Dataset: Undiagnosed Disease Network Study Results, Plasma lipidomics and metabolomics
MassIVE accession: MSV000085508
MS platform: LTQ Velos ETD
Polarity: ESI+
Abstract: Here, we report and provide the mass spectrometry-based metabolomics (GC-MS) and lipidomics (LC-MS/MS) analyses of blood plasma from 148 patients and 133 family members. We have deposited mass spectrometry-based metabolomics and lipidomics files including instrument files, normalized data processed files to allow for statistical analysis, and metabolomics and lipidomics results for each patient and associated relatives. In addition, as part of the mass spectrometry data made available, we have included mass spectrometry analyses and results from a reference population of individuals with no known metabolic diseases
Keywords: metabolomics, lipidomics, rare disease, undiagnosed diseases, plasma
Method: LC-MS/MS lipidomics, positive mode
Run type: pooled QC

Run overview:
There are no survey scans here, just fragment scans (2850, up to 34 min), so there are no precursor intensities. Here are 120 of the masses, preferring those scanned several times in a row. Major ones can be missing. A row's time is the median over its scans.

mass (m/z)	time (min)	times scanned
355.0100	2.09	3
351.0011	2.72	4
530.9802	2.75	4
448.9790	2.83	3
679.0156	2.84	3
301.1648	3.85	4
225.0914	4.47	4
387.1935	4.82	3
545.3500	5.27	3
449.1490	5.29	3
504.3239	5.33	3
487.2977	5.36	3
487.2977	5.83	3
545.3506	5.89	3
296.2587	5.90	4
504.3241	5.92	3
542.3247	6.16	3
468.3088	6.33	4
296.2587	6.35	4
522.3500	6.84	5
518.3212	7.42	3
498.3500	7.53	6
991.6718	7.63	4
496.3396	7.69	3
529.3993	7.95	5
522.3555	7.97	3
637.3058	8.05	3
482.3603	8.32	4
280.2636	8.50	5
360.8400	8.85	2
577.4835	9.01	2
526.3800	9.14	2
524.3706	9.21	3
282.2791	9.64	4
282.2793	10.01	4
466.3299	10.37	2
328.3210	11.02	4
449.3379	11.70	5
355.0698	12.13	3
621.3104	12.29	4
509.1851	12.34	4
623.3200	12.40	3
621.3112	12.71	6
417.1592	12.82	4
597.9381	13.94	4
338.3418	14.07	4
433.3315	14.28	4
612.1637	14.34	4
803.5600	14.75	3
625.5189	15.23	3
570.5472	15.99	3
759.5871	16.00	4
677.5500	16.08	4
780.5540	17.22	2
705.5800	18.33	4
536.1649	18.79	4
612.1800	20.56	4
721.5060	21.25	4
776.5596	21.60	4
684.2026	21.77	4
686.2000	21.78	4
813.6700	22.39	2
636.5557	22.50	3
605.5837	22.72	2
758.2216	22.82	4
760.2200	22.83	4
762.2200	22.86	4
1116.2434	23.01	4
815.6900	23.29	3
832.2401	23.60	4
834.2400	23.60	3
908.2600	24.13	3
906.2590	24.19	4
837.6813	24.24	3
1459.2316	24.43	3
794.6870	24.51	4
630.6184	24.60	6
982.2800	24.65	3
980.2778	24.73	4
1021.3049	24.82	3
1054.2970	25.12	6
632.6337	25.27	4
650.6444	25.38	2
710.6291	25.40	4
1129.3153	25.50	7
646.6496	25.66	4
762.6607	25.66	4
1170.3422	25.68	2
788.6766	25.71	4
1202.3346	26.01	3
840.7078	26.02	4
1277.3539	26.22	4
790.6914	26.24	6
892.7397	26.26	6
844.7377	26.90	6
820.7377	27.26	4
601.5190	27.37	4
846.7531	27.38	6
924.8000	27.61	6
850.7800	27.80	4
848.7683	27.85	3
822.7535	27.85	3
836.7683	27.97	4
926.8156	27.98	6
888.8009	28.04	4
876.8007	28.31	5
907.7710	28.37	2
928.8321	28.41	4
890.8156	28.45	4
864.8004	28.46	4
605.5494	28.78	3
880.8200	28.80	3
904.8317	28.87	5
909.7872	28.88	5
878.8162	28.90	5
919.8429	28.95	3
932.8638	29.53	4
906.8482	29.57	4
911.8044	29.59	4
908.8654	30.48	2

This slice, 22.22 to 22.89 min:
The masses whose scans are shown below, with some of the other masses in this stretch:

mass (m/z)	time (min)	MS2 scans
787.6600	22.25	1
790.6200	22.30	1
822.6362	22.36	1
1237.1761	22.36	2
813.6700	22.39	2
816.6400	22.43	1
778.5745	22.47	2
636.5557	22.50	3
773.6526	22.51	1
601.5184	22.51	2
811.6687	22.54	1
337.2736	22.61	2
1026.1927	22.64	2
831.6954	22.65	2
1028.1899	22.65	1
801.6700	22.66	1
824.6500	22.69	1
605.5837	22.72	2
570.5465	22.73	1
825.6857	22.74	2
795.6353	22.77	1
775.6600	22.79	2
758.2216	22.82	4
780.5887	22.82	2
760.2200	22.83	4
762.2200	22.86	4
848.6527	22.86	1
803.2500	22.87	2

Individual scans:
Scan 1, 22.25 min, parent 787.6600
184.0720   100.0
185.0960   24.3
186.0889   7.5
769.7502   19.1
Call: Best ion formula, uncertain: C45H90N2O6P+. The selected precursor is its M+2 isotope peak.

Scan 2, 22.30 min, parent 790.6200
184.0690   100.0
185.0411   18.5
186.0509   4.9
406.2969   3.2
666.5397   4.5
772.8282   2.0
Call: Best ion formula, uncertain: C47H84NO8+. This scan alone may not settle the call. Some main peaks are unassigned, so the spectrum may be mixed.

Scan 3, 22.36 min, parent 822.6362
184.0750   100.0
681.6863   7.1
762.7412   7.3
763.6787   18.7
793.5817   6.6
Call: Likely formula C48H88NO7P ([M+H]+, ion C48H89NO7P+). Class: Glycerophospholipids. This scan alone may not settle the call.
Peak assignments:
- 184.0750 C12H10NO+

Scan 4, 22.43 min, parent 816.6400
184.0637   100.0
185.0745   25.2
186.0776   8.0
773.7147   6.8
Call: Best ion formula, uncertain: C46H89NO8P+. The selected precursor is its M+2 isotope peak.

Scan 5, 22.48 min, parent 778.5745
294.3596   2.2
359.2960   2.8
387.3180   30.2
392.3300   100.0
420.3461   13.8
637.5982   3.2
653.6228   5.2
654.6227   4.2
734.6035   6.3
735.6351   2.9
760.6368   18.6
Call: Ion formula C45H81NO7P+; adduct and structure open. This scan alone may not settle the call.
Peak assignments:
- 420.3461 C26H46NO3+

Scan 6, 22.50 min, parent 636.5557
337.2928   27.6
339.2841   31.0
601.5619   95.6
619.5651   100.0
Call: Best ion formula, uncertain: C39H74NO5+. This scan alone may not settle the call. Some main peaks are unassigned, so the spectrum may be mixed.

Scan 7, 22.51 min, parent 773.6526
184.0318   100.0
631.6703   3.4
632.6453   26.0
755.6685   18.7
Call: A weak lead: SM 39:1;O2, C44H89N2O6P, [M+H]+. This scan alone may not settle the call.

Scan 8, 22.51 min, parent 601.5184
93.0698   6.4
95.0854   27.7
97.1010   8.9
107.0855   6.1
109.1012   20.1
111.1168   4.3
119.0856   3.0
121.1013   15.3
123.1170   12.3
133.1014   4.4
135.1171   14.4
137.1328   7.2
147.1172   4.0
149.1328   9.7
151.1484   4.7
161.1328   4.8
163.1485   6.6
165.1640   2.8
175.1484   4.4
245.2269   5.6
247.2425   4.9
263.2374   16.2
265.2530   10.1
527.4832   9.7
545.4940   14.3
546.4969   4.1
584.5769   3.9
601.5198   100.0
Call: Best ion formula, uncertain: C39H69O4+.
Peak assignments:
- 93.0698 C7H9+
- 95.0854 C7H11+
- 97.1010 C7H13+
- 107.0855 C8H11+
- 109.1012 C8H13+
- 111.1168 C8H15+
- 119.0856 C9H11+
- 121.1013 C9H13+
- 123.1170 C9H15+
- 133.1014 C10H13+
- 135.1171 C10H15+
- 137.1328 C10H17+
- 147.1172 C11H15+
- 149.1328 C11H17+
- 151.1484 C11H19+
- 161.1328 C12H17+
- 163.1485 C12H19+
- 165.1640 C12H21+
- 175.1484 C13H19+
- 245.2269 C18H29+
- 247.2425 C18H31+
- 263.2374 C18H31O+
- 265.2530 C18H33O+
- 527.4832 C36H63O2+ loss of C3H6O2
- 545.4940 C36H65O3+ loss of C3H4O
- 601.5198 precursor

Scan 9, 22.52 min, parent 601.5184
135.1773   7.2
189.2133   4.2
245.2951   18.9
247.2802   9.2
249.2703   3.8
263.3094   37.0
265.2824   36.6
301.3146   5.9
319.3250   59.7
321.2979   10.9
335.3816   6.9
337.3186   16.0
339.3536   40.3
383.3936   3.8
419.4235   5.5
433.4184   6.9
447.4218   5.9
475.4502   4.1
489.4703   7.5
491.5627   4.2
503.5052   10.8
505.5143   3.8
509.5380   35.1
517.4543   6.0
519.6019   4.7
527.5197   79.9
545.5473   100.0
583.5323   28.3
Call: Best ion formula, uncertain: C39H69O4+. This scan alone may not settle the call.

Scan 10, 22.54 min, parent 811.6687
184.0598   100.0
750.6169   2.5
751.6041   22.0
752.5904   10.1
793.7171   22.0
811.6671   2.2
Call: Best ion formula, uncertain: C47H92N2O6P+. This scan alone may not settle the call.

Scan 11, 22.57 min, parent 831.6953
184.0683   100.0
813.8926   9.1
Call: Best ion formula, uncertain: C47H96N2O7P+.

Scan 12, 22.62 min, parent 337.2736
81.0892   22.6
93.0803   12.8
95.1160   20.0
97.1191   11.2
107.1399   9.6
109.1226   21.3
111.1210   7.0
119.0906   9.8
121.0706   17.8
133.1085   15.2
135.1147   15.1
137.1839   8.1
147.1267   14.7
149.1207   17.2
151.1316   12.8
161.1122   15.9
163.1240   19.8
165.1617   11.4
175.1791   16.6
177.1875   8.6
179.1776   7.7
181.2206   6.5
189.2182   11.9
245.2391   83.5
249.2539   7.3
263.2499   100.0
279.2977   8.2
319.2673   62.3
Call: Best ion formula, uncertain: C21H37O3+. This scan alone may not settle the call.

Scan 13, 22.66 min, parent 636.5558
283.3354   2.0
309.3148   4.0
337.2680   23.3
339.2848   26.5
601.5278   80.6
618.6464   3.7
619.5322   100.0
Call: Best ion formula, uncertain: C39H74NO5+. This scan alone may not settle the call.

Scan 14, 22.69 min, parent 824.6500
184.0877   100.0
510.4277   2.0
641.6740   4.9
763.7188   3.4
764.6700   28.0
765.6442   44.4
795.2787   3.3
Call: Likely formula C48H90NO7P ([M+H]+, ion C48H91NO7P+). This scan alone may not settle the call.

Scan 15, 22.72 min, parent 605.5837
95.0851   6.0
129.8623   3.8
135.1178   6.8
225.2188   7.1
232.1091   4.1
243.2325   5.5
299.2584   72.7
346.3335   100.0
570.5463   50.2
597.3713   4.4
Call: Reads as inorganic or metal-containing ion. This scan alone may not settle the call.

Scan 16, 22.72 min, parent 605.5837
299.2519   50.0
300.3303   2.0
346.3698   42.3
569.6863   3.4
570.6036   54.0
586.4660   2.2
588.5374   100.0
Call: Reads as inorganic or metal-containing ion. This scan alone may not settle the call.

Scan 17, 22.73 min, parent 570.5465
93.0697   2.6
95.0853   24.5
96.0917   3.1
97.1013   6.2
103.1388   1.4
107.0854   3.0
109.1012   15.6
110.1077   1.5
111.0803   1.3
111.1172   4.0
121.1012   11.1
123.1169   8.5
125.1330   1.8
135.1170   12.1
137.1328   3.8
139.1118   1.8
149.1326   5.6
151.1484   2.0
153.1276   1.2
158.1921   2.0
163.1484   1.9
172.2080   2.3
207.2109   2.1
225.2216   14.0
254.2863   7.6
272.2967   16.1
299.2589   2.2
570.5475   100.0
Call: By mass alone: 163.1484 C12H19+, 151.1484 C11H19+, 149.1326 C11H17+, 139.1118 C9H15O+, 137.1328 C10H17+, 135.1170 C10H15+, 125.1330 C9H17+, 123.1169 C9H15+, 121.1012 C9H13+, 111.1172 C8H15+, 111.0803 C7H11O+, 109.1012 C8H13+, 107.0854 C8H11+, 97.1013 C7H13+, 95.0853 C7H11+, 93.0697 C7H9+. Formula: undetermined. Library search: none.

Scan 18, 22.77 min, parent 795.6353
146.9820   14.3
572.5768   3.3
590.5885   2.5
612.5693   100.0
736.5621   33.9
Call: Likely formula C44H89N2O6P ([M+Na]+, ion C44H89N2NaO6P+). Class: Sphingolipids.
Peak assignments:
- 146.9820 C2H5NaO4P+
- 736.5621 C41H80NNaO6P+ loss of C3H9N

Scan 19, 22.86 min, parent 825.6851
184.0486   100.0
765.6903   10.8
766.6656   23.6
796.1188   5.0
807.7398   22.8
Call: Ion formula C48H94N2O6P+; adduct and structure open. This scan alone may not settle the call.

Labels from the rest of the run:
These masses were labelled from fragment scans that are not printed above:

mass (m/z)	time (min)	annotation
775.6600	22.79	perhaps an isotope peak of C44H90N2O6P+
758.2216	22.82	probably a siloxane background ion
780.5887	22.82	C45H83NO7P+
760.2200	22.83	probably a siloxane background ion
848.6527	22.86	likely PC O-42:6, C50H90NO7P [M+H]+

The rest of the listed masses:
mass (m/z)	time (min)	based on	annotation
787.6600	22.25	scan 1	perhaps an isotope peak of C45H90N2O6P+
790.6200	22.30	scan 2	tentatively C47H84NO8+ (the spectrum may be mixed)
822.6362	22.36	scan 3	probably C48H88NO7P [M+H]+
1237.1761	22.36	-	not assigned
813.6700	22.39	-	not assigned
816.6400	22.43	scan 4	perhaps an isotope peak of C46H89NO8P+
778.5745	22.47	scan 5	probably C45H81NO7P+
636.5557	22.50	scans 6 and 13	tentatively C39H74NO5+ (the spectrum may be mixed)
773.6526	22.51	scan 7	tentatively SM 39:1;O2, C44H89N2O6P [M+H]+
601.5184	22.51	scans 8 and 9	tentatively C39H69O4+
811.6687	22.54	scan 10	tentatively C47H92N2O6P+
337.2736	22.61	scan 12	tentatively C21H37O3+
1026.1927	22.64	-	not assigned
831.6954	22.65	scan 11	tentatively C47H96N2O7P+
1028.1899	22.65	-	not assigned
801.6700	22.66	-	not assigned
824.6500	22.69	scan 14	probably C48H90NO7P [M+H]+
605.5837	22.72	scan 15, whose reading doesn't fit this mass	not assigned
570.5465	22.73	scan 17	not assigned
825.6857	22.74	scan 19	probably C48H94N2O6P+
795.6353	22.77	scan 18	probably C44H89N2O6P [M+Na]+
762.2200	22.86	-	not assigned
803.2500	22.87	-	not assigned